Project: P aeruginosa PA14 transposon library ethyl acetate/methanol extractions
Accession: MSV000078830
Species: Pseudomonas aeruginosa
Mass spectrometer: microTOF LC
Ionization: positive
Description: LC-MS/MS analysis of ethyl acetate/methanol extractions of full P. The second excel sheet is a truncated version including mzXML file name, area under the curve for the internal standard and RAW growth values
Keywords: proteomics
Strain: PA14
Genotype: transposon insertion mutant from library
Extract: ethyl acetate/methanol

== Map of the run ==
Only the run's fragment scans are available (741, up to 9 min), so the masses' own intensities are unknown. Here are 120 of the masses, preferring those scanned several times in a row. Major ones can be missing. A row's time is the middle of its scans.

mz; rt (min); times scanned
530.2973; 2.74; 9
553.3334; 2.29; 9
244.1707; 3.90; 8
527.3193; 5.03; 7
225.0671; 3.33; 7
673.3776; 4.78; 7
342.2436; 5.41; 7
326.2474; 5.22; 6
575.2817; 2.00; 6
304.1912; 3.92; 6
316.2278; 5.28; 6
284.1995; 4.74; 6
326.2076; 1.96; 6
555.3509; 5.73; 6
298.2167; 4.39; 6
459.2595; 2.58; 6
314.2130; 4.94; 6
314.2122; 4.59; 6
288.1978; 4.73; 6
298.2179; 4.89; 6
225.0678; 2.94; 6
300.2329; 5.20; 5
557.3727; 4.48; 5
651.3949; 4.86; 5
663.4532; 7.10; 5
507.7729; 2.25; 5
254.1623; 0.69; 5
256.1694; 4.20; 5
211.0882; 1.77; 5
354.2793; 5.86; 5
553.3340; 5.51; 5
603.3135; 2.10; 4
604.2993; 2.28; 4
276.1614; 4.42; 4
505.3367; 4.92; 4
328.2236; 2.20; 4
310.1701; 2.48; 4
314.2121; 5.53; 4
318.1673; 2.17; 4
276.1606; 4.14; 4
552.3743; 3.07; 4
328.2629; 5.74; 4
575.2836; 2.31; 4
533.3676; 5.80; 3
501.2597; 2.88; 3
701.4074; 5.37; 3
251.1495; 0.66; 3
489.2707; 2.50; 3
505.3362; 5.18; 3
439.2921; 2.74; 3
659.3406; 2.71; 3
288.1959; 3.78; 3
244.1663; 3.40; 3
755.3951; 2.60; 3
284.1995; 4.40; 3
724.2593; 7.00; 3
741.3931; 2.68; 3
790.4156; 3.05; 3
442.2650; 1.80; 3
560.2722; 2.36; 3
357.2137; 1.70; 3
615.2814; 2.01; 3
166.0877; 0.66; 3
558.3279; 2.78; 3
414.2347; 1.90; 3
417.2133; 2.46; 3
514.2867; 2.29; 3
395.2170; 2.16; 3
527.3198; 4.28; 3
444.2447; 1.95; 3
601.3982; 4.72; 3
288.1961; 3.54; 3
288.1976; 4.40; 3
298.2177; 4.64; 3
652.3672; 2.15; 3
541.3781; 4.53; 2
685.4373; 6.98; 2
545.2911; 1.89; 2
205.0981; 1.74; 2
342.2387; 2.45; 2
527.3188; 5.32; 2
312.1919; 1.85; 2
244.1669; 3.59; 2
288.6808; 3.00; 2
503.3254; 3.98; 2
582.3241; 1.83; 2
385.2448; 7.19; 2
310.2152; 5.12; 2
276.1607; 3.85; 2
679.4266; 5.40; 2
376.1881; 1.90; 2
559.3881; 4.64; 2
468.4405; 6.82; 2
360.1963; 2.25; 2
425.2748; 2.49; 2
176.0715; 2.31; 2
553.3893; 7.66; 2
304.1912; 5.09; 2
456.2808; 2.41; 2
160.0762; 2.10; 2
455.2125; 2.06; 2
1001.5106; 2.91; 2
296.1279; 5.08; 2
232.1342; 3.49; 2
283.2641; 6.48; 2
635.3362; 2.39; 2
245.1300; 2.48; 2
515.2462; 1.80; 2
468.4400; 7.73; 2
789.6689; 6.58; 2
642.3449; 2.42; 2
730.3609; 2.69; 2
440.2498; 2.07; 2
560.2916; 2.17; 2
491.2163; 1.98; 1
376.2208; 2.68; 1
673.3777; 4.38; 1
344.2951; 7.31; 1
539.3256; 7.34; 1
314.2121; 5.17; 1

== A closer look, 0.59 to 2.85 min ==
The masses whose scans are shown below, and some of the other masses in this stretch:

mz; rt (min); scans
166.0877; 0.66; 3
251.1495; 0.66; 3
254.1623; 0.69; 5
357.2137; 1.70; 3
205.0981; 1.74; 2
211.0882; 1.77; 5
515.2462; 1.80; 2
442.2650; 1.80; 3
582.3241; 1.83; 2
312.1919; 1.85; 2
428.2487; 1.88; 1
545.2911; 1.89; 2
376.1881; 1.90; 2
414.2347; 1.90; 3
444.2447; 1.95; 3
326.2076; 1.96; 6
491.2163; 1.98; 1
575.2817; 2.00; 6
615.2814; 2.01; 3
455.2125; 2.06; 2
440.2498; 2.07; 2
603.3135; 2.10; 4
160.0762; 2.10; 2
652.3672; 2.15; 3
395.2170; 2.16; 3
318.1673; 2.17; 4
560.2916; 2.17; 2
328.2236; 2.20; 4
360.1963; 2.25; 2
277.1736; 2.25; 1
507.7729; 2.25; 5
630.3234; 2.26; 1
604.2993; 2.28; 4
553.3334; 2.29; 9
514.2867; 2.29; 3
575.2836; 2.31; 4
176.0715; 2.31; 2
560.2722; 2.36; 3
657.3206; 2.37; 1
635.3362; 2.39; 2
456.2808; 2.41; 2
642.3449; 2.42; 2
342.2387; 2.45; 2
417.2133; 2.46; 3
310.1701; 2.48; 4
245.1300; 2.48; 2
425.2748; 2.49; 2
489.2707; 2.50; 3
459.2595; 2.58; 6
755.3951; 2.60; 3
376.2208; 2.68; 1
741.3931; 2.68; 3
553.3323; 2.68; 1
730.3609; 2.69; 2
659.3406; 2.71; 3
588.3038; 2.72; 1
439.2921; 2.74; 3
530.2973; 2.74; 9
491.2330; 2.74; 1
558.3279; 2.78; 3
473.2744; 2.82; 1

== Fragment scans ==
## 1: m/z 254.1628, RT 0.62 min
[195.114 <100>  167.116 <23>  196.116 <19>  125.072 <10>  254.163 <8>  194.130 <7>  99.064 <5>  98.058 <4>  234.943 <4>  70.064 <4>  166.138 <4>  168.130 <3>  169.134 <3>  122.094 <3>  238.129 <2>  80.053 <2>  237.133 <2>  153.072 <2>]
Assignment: Likely formula C11H19N5O2 ([M+H]+, ion C11H20N5O2+). A better scan would help confirm this.
Chance of each structure for C11H19N5O2 [M+H]+: Verpacamide A, NC(N)=NCCCC1NC(=O)C2CCCN2C1=O, p=0.34 | not listed, p=0.66
Peak assignments: 125.072 C6H9N2O+ | 194.130 C10H16N3O+ (loss of CH4N2O) | 195.114 C10H15N2O2+ (loss of CH5N3) | 254.163 C11H20N5O2+ precursor

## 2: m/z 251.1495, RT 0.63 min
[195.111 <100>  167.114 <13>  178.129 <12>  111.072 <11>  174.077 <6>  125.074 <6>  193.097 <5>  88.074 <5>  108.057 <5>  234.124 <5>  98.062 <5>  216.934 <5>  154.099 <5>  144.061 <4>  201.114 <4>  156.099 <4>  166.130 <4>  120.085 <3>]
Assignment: Likely formula C12H18N4O2 ([M+H]+, ion C12H19N4O2+). Class: Carboxylic acids and derivatives. A better scan would help confirm this.
Chance of each structure for C12H18N4O2 [M+H]+: Cyclo(histidyl-leucyl), CC(C)CC1NC(=O)C(Cc2cnc[nH]2)NC1=O, p=0.30 | not listed, p=0.70
Peak assignments: 108.057 C5H6N3+ | 193.097 C10H13N2O2+ (loss of C2H6N2) | 195.111 C10H15N2O2+ (loss of C2H4N2) | 201.114 C11H13N4+ | 234.124 C12H16N3O2+ (loss of NH3)

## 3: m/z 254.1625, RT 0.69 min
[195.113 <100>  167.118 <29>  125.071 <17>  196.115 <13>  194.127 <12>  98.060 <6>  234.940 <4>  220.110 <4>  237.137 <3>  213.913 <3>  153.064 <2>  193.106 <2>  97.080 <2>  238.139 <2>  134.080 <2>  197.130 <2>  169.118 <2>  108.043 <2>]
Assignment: [M+H]+ of C11H19N5O2; a weak lead is Verpacamide A, NC(N)=NCCCC1NC(=O)C2CCCN2C1=O or something close to it. Class: Carboxylic acids and derivatives.
Peak assignments: 98.060 C5H8NO+ | 125.071 C6H9N2O+ | 167.118 C9H15N2O+ (loss of C2H5N3O) | 194.127 C10H16N3O+ (loss of CH4N2O) | 195.113 C10H15N2O2+ (loss of CH5N3)

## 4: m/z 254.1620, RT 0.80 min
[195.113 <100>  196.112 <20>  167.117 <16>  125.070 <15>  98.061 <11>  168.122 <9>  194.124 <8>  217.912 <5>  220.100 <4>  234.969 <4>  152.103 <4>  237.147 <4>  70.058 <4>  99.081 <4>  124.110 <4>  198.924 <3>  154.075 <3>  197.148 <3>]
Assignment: [M+H]+ of C11H19N5O2; a weak lead is Verpacamide A, NC(N)=NCCCC1NC(=O)C2CCCN2C1=O or something close to it. Class: Carboxylic acids and derivatives.
Peak assignments: 98.061 C5H8NO+ | 195.113 C10H15N2O2+ (loss of CH5N3)

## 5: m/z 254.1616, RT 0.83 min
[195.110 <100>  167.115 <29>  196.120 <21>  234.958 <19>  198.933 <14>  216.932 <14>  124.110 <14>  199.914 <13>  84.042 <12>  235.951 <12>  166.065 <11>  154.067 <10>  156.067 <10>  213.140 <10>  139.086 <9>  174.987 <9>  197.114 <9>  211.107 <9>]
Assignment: Ion formula probably C11H20N5O2+. A better scan would help confirm this.
Chance of each structure for C11H19N5O2 [M+H]+: Verpacamide A, NC(N)=NCCCC1NC(=O)C2CCCN2C1=O, p=0.27 | not listed, p=0.73
Peak assignments: 139.086 C7H11N2O+ | 196.120 C8H14N5O+ (loss of C3H6O)

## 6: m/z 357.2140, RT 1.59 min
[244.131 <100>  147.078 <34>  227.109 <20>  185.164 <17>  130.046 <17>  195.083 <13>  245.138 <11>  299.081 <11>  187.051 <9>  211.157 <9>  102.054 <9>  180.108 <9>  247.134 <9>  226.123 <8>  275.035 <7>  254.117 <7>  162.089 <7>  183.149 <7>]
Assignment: Likely formula C16H28N4O5 ([M+H]+, ion C16H29N4O5+). A better scan would help confirm this.
Chance of each structure for C16H28N4O5 [M+H]+: Ile-Pro-Gln, CCC(C)C(N)C(=O)N1CCCC1C(=O)NC(CCC(N)=O)C(=O)O, p=0.10 | Leu-Pro-Gln, CC(C)CC(N)C(=O)N1CCCC1C(=O)NC(CCC(N)=O)C(=O)O, p=0.07 | not listed, p=0.83
Peak assignments: 147.078 C5H11N2O3+ | 183.149 C10H19N2O+ | 185.164 C10H21N2O+ | 187.051 C10H7N2O2+ | 195.083 C14H11O+ | 211.157 C10H19N4O+ | 226.123 C15H16NO+

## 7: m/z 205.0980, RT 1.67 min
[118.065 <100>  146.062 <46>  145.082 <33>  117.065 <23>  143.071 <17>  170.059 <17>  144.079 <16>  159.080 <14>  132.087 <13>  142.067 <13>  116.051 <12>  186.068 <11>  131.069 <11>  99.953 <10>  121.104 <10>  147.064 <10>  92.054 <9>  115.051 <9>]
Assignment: Ion formula probably C11H13N2O2+. A better scan would help confirm this.
Chance of each structure for C11H12N2O2 [M+H]+: Tryptophan, NC(Cc1c[nH]c2ccccc12)C(=O)O, p=0.19 | not listed, p=0.81
Peak assignments: 115.051 C4H7N2O2+ (loss of C7H6) | 116.051 C8H6N+ (loss of C3H7NO2) | 117.065 C4H9N2O2+ (loss of C7H4) | 118.065 C8H8N+ (loss of C3H5NO2) | 142.067 C10H8N+ (loss of CH5NO2) | 170.059 C11H8NO+ (loss of H2O + NH3)

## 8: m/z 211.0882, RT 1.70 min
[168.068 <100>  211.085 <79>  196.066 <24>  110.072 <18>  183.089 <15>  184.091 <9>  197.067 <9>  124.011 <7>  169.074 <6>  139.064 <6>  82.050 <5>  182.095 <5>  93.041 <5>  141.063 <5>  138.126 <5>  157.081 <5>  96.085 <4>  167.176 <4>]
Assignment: Likely Pyocyanin, C[n+]1c2ccccc2nc2c([O-])cccc21 (C13H10N2O, [M+H]+). Class: Diazanaphthalenes. A better scan would help confirm this.
Chance of each structure for C13H10N2O [M+H]+: Pyocyanin, C[n+]1c2ccccc2nc2c([O-])cccc21, p=0.83 | not listed, p=0.17

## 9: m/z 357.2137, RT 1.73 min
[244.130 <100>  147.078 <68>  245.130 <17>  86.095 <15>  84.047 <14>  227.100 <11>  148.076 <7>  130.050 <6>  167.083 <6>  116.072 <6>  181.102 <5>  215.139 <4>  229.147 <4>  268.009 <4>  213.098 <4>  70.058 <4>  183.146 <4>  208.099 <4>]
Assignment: [M+H]+ of C16H28N4O5; a weak lead is Ile-Pro-Gln, CCC(C)C(N)C(=O)N1CCCC1C(=O)NC(CCC(N)=O)C(=O)O or something close to it.
Chance of each structure for C16H28N4O5 [M+H]+: Ile-Pro-Gln, CCC(C)C(N)C(=O)N1CCCC1C(=O)NC(CCC(N)=O)C(=O)O, p=0.38 | Leu-Pro-Gln, CC(C)CC(N)C(=O)N1CCCC1C(=O)NC(CCC(N)=O)C(=O)O, p=0.20 | not listed, p=0.42
Peak assignments: 86.095 C5H12N+ | 116.072 C5H10NO2+ | 130.050 C5H8NO3+ | 147.078 C5H11N2O3+ | 148.076 C9H10NO+ | 167.083 C8H11N2O2+ | 181.102 C14H13+ | 213.098 C8H13N4O3+ | 215.139 C10H19N2O3+ | 227.100 C10H15N2O4+ | 229.147 C13H17N4+ | 244.130 C10H18N3O4+ | 245.130 C14H17N2O2+

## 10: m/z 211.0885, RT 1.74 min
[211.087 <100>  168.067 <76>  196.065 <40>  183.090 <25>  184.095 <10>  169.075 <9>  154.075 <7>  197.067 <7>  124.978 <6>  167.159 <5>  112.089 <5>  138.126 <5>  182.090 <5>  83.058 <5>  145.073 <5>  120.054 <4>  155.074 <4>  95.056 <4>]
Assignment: Likely Pyocyanin, C[n+]1c2ccccc2nc2c([O-])cccc21 (C13H10N2O, [M+H]+). Class: Diazanaphthalenes.
Chance of each structure for C13H10N2O [M+H]+: Pyocyanin, C[n+]1c2ccccc2nc2c([O-])cccc21, p=0.85 | not listed, p=0.15
Peak assignments: 169.075 C11H9N2+ (loss of C2H2O) | 183.090 C12H11N2+ (loss of CO) | 211.087 C13H11N2O+ precursor

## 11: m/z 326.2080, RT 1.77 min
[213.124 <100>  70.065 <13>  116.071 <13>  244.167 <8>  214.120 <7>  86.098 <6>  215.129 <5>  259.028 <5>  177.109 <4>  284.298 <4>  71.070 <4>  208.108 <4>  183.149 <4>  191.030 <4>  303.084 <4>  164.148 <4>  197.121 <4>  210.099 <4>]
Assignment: Likely formula C16H27N3O4 ([M+H]+, ion C16H28N3O4+).
Chance of each structure for C16H27N3O4 [M+H]+: Ile-Pro-Pro, CCC(C)C(N)C(=O)N1CCCC1C(=O)N1CCCC1C(=O)O, p=0.38 | Leu-Pro-Pro, CC(C)CC(N)C(=O)N1CCCC1C(=O)N1CCCC1C(=O)O, p=0.32 | not listed, p=0.30
Peak assignments: 70.065 C4H8N+ | 86.098 C5H12N+ | 116.071 C5H10NO2+ | 208.108 C10H14N3O2+ | 213.124 C10H17N2O3+ | 214.120 C9H16N3O3+

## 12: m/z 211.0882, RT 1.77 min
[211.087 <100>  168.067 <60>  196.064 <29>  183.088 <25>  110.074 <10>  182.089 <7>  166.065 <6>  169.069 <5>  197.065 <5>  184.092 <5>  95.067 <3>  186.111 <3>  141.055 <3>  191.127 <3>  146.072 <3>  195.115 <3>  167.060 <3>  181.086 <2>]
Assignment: Tentatively Pyocyanin, C[n+]1c2ccccc2nc2c([O-])cccc21 (C13H10N2O, [M+H]+). A better scan would help confirm this.
Chance of each structure: Pyocyanin, C[n+]1c2ccccc2nc2c([O-])cccc21 as [M+H]+, p=0.64 | C[n+]1c2ccccc2nc2cc(O)ccc21 as [M]+, p=0.07 | not listed, p=0.29
Peak assignments: 166.065 C12H8N+ (loss of CH3NO) | 167.060 C11H7N2+ (loss of C2H4O) | 211.087 C13H11N2O+ precursor

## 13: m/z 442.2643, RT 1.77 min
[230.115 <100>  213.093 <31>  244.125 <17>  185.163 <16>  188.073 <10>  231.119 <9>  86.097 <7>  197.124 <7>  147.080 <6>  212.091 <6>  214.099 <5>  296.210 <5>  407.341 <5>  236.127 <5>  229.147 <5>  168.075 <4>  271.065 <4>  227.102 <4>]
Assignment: Likely formula C20H35N5O6 ([M+H]+, ion C20H36N5O6+).
Chance of each structure for C20H35N5O6 [M+H]+: CCC(C)C(N)C(=O)NC(C(=O)N1CCCC1C(=O)NC(CC(N)=O)C(=O)O)C(C)C (in silico), p=0.10 | CC(C)CC(N)C(=O)NC(C(=O)N1CCCC1C(=O)NC(CC(N)=O)C(=O)O)C(C)C (in silico), p=0.05 | not listed, p=0.85
Peak assignments: 86.097 C5H12N+ | 147.080 C10H11O+ | 168.075 C7H10N3O2+ | 188.073 C11H10NO2+ | 197.124 C5H17N4O4+ | 213.093 C14H13O2+ | 229.147 C13H17N4+ | 236.127 C13H18NO3+ | 244.125 C5H18N5O6+ | 271.065 C9H11N4O6+

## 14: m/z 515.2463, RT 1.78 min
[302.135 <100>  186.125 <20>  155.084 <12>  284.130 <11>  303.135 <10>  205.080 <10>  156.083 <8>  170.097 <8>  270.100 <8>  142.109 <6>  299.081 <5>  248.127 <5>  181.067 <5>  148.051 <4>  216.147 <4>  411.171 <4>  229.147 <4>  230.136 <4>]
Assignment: Likely formula C21H34N6O9 ([M+H]+, ion C21H35N6O9+). A better scan would help confirm this.
Chance of each structure for C21H34N6O9 [M+H]+: CC(C)C(NC(=O)C(N)CC(N)=O)C(=O)N1CCCC1C(=O)NCC(=O)NC(CCC(=O)O)C(=O)O (in silico), p=0.17 | not listed, p=0.83
Peak assignments: 142.109 C5H12N5+ | 148.051 C7H6N3O+ | 155.084 C12H11+ | 170.097 C12H12N+ | 229.147 C13H17N4+ | 248.127 C14H18NO3+ | 299.081 C7H15N4O9+ | 303.135 C16H19N2O4+

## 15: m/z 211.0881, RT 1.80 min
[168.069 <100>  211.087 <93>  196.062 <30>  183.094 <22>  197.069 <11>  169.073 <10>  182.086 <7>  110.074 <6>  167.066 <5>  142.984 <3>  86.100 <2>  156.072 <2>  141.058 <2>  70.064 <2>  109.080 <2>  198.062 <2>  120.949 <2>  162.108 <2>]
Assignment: Likely Pyocyanin, C[n+]1c2ccccc2nc2c([O-])cccc21 (C13H10N2O, [M+H]+). Class: Diazanaphthalenes.
Chance of each structure for C13H10N2O [M+H]+: Pyocyanin, C[n+]1c2ccccc2nc2c([O-])cccc21, p=0.88 | not listed, p=0.12
Peak assignments: 183.094 C12H11N2+ (loss of CO) | 197.069 C12H9N2O+ (loss of CH2) | 211.087 C13H11N2O+ precursor

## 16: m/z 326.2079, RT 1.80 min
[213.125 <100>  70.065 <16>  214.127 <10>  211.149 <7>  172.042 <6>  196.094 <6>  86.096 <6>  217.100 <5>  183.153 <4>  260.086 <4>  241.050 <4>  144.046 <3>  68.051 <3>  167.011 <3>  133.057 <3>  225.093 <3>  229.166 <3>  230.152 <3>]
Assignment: [M+H]+ of C16H27N3O4; a weak lead is Ile-Pro-Pro, CCC(C)C(N)C(=O)N1CCCC1C(=O)N1CCCC1C(=O)O or something close to it. Class: Polypeptides.
Chance of each structure for C16H27N3O4 [M+H]+: Ile-Pro-Pro, CCC(C)C(N)C(=O)N1CCCC1C(=O)N1CCCC1C(=O)O, p=0.34 | Leu-Pro-Pro, CC(C)CC(N)C(=O)N1CCCC1C(=O)N1CCCC1C(=O)O, p=0.30 | not listed, p=0.36
Peak assignments: 70.065 C4H8N+ | 86.096 C5H12N+

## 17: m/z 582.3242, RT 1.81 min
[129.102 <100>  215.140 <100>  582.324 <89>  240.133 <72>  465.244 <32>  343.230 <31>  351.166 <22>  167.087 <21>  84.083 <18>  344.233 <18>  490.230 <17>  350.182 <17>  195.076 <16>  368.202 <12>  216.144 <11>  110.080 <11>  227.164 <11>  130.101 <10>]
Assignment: Likely formula C26H43N7O8 ([M+H]+, ion C26H44N7O8+).
Chance of each structure for C26H43N7O8 [M+H]+: CC(C)C(NC(=O)C1CCCN1C(=O)C(CCCCN)NC(=O)C(CCC(N)=O)NC(=O)C1CCC(=O)N1)C(=O)O (in silico), p=0.17 | not listed, p=0.83
Peak assignments: 129.102 C6H13N2O+ | 195.076 C9H11N2O3+ | 215.140 C10H19N2O3+ | 490.230 C23H32N5O7+ | 582.324 C26H44N7O8+ precursor

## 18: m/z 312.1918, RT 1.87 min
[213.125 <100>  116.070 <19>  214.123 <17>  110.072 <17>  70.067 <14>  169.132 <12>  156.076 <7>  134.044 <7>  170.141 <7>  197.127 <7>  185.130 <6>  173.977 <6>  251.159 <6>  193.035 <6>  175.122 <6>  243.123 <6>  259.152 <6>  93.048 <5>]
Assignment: Likely Val-pro-pro, CC(C)C(N)C(=O)N1CCCC1C(=O)N1CCCC1C(=O)O or a close isomer (C15H25N3O4, [M+H]+).
Chance of each structure for C15H25N3O4 [M+H]+: Val-pro-pro, CC(C)C(N)C(=O)N1CCCC1C(=O)N1CCCC1C(=O)O, p=0.43 | CCCC(N)C(=O)N1CCCC1C(=O)N1CCCC1C(=O)O (in silico), p=0.03 | not listed, p=0.54
Peak assignments: 70.067 C4H8N+ | 110.072 C5H8N3+ | 116.070 C5H10NO2+ | 134.044 C4H8NO4+ | 156.076 C6H10N3O2+ | 169.132 C9H17N2O+ | 175.122 C11H15N2+ | 185.130 C9H17N2O2+ | 197.127 C10H17N2O2+ | 213.125 C10H17N2O3+ (loss of C5H9NO) | 214.123 C14H16NO+

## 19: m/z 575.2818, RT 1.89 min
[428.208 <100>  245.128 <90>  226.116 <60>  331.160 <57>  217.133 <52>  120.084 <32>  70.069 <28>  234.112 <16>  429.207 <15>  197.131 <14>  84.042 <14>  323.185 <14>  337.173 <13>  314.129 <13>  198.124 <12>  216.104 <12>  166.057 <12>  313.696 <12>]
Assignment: Ion formula probably C27H39N6O8+.
Chance of each structure for C27H38N6O8 [M+H]+: NC(=O)CCC(NC(=O)C1CCCN1C(=O)C1CCCN1C(=O)C(N)Cc1ccccc1)C(=O)NC(CO)C(=O)O, p=0.21 | CC(C)C(NC(=O)CNC(=O)C(CCC(N)=O)NC(=O)C1CCCN1C(=O)C(Cc1ccccc1)NC=O)C(=O)O (in silico), p=0.03 | not listed, p=0.76
Peak assignments: 198.124 C9H16N3O2+ | 216.104 C13H14NO2+ | 217.133 C13H17N2O+ | 226.116 C5H16N5O5+ | 234.112 C13H16NO3+ | 245.128 C14H17N2O2+

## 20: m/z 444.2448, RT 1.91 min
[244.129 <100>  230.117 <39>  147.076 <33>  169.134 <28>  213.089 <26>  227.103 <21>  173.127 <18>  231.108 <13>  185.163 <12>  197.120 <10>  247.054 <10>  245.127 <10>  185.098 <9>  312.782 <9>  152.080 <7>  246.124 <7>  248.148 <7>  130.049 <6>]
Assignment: Likely formula C19H33N5O7 ([M+H]+, ion C19H34N5O7+). A better scan would help confirm this.
Chance of each structure for C19H33N5O7 [M+H]+: CC(C)C(NC(=O)C(N)C(C)O)C(=O)N1CCCC1C(=O)NC(CCC(N)=O)C(=O)O (in silico), p=0.06 | CCC(C)C(NC(=O)C(N)CO)C(=O)N1CCCC1C(=O)NC(CCC(N)=O)C(=O)O (in silico), p=0.04 | not listed, p=0.90
Peak assignments: 130.049 C5H8NO3+ | 147.076 C5H11N2O3+ | 152.080 C7H10N3O+ | 169.134 C9H17N2O+ | 185.098 C13H13O+ | 227.103 C10H15N2O4+ | 230.117 C14H16NO2+ | 231.108 C8H15N4O4+ | 244.129 C10H18N3O4+ | 245.127 C9H17N4O4+ | 247.054 C8H11N2O7+

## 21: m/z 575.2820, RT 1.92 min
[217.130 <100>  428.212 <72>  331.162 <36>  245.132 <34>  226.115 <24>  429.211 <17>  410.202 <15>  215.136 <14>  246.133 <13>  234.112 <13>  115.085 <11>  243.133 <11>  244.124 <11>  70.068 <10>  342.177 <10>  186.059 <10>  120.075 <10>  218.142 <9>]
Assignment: [M+H]+ of C27H38N6O8; a weak lead is NC(=O)CCC(NC(=O)C1CCCN1C(=O)C1CCCN1C(=O)C(N)Cc1ccccc1)C(=O)NC(CO)C(=O)O or something close to it. Class: Polypeptides. A better scan would help confirm this.
Peak assignments: 217.130 C8H17N4O3+ | 226.115 C5H16N5O5+ | 234.112 C13H16NO3+ | 244.124 C5H18N5O6+ | 245.132 C19H17+ | 342.177 C14H24N5O5+

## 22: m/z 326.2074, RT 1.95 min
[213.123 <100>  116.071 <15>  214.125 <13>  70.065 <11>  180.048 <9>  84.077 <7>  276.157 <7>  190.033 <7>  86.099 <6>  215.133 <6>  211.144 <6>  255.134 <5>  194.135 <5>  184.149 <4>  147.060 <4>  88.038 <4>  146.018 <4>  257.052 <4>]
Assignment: Likely formula C16H27N3O4 ([M+H]+, ion C16H28N3O4+).
Chance of each structure for C16H27N3O4 [M+H]+: Ile-Pro-Pro, CCC(C)C(N)C(=O)N1CCCC1C(=O)N1CCCC1C(=O)O, p=0.31 | Leu-Pro-Pro, CC(C)CC(N)C(=O)N1CCCC1C(=O)N1CCCC1C(=O)O, p=0.30 | not listed, p=0.39
Peak assignments: 70.065 C4H8N+ | 88.038 C3H6NO2+ | 116.071 C5H10NO2+ | 146.018 C3H4N3O4+ | 211.144 C11H19N2O2+ | 213.123 C10H17N2O3+ | 255.134 C12H19N2O4+ (loss of C4H9N)

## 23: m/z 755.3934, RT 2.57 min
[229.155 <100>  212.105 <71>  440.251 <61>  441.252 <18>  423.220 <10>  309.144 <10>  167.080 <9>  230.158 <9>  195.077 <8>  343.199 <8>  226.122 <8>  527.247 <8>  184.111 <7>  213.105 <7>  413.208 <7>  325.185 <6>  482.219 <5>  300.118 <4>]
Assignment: Likely formula C33H54N8O12 ([M+H]+, ion C33H55N8O12+).
Peak assignments: 184.111 C13H14N+ | 195.077 C9H11N2O3+ | 226.122 C15H16NO+ | 229.155 C11H21N2O3+

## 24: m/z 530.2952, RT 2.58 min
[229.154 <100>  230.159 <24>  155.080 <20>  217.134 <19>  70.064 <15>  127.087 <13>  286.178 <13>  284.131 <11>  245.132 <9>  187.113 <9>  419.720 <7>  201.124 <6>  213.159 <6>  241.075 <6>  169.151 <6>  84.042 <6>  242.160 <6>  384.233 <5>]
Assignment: [M+H]+ of C27H39N5O6; a weak lead is CCC(C)C(NC(=O)C1CCCN1C(=O)CNC(=O)C1CCCN1C(=O)C(N)Cc1ccccc1)C(=O)O or something close to it. A better scan would help confirm this.
Chance of each structure for C27H39N5O6 [M+H]+: CCC(C)C(NC(=O)C1CCCN1C(=O)CNC(=O)C1CCCN1C(=O)C(N)Cc1ccccc1)C(=O)O, p=0.26 | CC(C)CC(NC(=O)C1CCCN1C(=O)CNC(=O)C1CCCN1C(=O)C(N)Cc1ccccc1)C(=O)O (in silico), p=0.06 | CCC(C)C(NC(=O)C1CCCN1C(=O)C(Cc1ccccc1)NC(=O)C1CCCN1C(=O)CN)C(=O)O, p=0.03 | not listed, p=0.65
Peak assignments: 70.064 C4H8N+ | 127.087 C6H11N2O+ | 187.113 C13H15O+ | 201.124 C9H17N2O3+ | 213.159 C11H21N2O2+ | 217.134 C13H17N2O+ | 229.154 C11H21N2O3+ | 241.075 C17H9N2+ | 242.160 C10H20N5O2+ | 245.132 C19H17+

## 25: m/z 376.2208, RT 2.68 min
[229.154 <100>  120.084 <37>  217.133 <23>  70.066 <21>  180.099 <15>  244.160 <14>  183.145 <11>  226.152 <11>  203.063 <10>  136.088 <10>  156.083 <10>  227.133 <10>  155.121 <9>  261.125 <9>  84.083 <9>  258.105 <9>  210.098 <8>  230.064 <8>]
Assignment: Ion formula probably C20H30N3O4+. A better scan would help confirm this.
Chance of each structure for C20H29N3O4 [M+H]+: Phe-Pro-Ile, CCC(C)C(NC(=O)C1CCCN1C(=O)C(N)Cc1ccccc1)C(=O)O, p=0.25 | not listed, p=0.75
Peak assignments: 70.066 C4H8N+ | 136.088 C7H10N3+ | 180.099 C5H14N3O4+ | 217.133 C13H17N2O+ | 229.154 C11H21N2O3+

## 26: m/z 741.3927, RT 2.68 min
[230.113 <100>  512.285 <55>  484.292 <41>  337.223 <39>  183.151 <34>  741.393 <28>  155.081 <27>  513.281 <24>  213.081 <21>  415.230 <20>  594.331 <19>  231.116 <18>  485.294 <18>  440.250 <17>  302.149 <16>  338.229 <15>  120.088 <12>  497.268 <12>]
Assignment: [M+H]+ of C36H52N8O9; a weak lead is CCC(C)C(NC(=O)C1CCCN1C(=O)CNC(=O)C1CCCN1C(=O)C(N)Cc1ccccc1)C(=O)N1CCCC1C(=O)NC(CC(N)=O)C(=O)O or something close to it.
Peak assignments: 155.081 C7H11N2O2+ | 183.151 C10H19N2O+ | 741.393 C36H53N8O9+ precursor

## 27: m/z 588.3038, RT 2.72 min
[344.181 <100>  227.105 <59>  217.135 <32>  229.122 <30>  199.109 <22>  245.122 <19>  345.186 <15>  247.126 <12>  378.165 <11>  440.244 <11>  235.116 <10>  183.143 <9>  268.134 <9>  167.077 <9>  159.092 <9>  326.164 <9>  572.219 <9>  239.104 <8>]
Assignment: Likely formula C29H41N5O8 ([M+H]+, ion C29H42N5O8+). A better scan would help confirm this.
Peak assignments: 159.092 C10H11N2+ | 199.109 C9H15N2O3+ | 217.135 C13H17N2O+ | 229.122 C15H17O2+ | 235.116 C10H19O6+ | 245.122 C9H17N4O4+ | 268.134 C17H18NO2+

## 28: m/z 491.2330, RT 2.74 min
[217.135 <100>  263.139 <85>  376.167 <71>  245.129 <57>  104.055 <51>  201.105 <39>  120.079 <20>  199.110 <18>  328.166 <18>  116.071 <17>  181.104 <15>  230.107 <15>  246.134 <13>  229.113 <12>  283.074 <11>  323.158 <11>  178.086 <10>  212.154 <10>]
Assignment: Ion formula probably C24H35N4O5S+.
Chance of each structure for C24H34N4O5S [M+H]+: CSCCC(N)C(=O)N1CCCC1C(=O)NC(Cc1ccccc1)C(=O)N1CCCC1C(=O)O (in silico), p=0.11 | not listed, p=0.89
Peak assignments: 104.055 C4H10NS+ | 116.071 C5H10NO2+ | 120.079 C8H10N+ | 178.086 C10H12NO2+ | 181.104 C11H17S+ | 201.105 C9H17N2OS+ | 229.113 C9H17N4OS+

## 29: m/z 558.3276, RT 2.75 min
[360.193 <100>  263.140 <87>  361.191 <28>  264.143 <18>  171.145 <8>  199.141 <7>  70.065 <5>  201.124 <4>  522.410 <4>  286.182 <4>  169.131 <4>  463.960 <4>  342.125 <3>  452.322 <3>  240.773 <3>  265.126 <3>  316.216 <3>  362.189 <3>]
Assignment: Likely CC(C)C(N)C(=O)NC(C(=O)N1CCCC1C(=O)N1CCCC1C(=O)NC(Cc1ccccc1)C(=O)O)C(C)C or a close isomer (C29H43N5O6, [M+H]+). Class: Polypeptides.
Peak assignments: 70.065 C4H8N+ | 201.124 C9H17N2O3+ | 360.193 C19H26N3O4+

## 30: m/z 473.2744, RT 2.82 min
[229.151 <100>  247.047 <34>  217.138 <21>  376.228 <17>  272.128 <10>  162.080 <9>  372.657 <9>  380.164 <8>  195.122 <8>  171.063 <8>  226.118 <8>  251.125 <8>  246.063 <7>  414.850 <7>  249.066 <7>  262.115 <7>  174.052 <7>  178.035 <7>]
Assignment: Ion formula probably C25H37N4O5+. A better scan would help confirm this. Some main peaks are unassigned, so the spectrum may be mixed.

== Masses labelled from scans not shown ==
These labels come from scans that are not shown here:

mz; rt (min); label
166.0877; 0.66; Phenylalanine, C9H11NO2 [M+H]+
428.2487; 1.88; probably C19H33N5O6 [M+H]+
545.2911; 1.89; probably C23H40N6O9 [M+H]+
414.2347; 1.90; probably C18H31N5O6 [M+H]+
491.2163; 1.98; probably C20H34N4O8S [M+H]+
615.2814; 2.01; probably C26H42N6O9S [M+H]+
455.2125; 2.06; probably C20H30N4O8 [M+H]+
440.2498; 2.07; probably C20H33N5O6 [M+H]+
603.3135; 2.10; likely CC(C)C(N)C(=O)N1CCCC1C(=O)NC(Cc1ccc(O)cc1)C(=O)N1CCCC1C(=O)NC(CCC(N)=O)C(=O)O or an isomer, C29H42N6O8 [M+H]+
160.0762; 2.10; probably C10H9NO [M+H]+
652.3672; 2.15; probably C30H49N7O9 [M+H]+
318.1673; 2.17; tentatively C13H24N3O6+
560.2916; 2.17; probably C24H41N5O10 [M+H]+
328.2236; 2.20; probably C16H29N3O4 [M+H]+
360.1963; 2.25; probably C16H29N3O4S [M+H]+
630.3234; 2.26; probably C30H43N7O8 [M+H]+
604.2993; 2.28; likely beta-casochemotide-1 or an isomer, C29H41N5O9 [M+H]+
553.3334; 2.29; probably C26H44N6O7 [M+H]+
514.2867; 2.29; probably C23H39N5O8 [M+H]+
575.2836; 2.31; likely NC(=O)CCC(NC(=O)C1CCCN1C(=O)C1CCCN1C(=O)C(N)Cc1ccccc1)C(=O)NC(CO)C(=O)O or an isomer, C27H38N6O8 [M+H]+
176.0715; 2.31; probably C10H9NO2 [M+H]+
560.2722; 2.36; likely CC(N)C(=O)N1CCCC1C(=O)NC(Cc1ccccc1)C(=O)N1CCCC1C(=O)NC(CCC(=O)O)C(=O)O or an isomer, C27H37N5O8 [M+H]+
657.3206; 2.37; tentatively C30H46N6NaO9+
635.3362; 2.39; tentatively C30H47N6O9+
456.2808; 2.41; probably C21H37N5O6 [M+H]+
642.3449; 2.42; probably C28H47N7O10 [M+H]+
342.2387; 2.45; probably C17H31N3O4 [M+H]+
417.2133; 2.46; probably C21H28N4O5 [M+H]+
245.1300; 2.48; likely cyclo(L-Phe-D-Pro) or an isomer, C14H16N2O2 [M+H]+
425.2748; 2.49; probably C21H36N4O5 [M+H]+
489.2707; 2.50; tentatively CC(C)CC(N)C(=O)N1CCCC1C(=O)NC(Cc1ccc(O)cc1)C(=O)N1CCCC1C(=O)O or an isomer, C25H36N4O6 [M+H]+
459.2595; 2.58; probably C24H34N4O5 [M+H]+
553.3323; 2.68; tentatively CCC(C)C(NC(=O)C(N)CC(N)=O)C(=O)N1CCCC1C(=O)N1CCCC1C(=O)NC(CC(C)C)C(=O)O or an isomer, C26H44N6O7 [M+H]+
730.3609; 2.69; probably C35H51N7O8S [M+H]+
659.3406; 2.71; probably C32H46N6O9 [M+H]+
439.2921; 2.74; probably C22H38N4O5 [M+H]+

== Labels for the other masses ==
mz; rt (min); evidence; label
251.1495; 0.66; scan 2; probably C12H18N4O2 [M+H]+
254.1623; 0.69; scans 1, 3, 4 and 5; tentatively Verpacamide A or an isomer, C11H19N5O2 [M+H]+
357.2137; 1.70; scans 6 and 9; tentatively Ile-Pro-Gln or an isomer, C16H28N4O5 [M+H]+
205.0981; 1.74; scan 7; tentatively C11H13N2O2+
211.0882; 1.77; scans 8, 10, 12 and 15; likely Pyocyanin, C13H10N2O [M+H]+
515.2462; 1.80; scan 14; probably C21H34N6O9 [M+H]+
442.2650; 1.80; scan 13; probably C20H35N5O6 [M+H]+
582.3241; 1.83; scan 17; probably C26H43N7O8 [M+H]+
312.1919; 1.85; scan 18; likely Val-pro-pro or an isomer, C15H25N3O4 [M+H]+
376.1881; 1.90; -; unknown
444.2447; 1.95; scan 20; probably C19H33N5O7 [M+H]+
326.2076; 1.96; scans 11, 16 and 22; tentatively Ile-Pro-Pro or an isomer, C16H27N3O4 [M+H]+
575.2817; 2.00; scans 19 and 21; tentatively NC(=O)CCC(NC(=O)C1CCCN1C(=O)C1CCCN1C(=O)C(N)Cc1ccccc1)C(=O)NC(CO)C(=O)O or an isomer, C27H38N6O8 [M+H]+
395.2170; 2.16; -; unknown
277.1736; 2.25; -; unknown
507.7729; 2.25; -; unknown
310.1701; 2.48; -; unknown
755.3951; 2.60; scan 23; probably C33H54N8O12 [M+H]+
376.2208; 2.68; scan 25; tentatively C20H30N3O4+
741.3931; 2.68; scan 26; tentatively CCC(C)C(NC(=O)C1CCCN1C(=O)CNC(=O)C1CCCN1C(=O)C(N)Cc1ccccc1)C(=O)N1CCCC1C(=O)NC(CC(N)=O)C(=O)O or an isomer, C36H52N8O9 [M+H]+
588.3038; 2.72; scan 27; probably C29H41N5O8 [M+H]+
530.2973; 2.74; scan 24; tentatively CCC(C)C(NC(=O)C1CCCN1C(=O)CNC(=O)C1CCCN1C(=O)C(N)Cc1ccccc1)C(=O)O or an isomer, C27H39N5O6 [M+H]+
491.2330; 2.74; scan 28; tentatively C24H35N4O5S+
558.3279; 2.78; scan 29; likely CC(C)C(N)C(=O)NC(C(=O)N1CCCC1C(=O)N1CCCC1C(=O)NC(Cc1ccccc1)C(=O)O)C(C)C or an isomer, C29H43N5O6 [M+H]+
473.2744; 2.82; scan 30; tentatively C25H37N4O5+ (the spectrum may be mixed)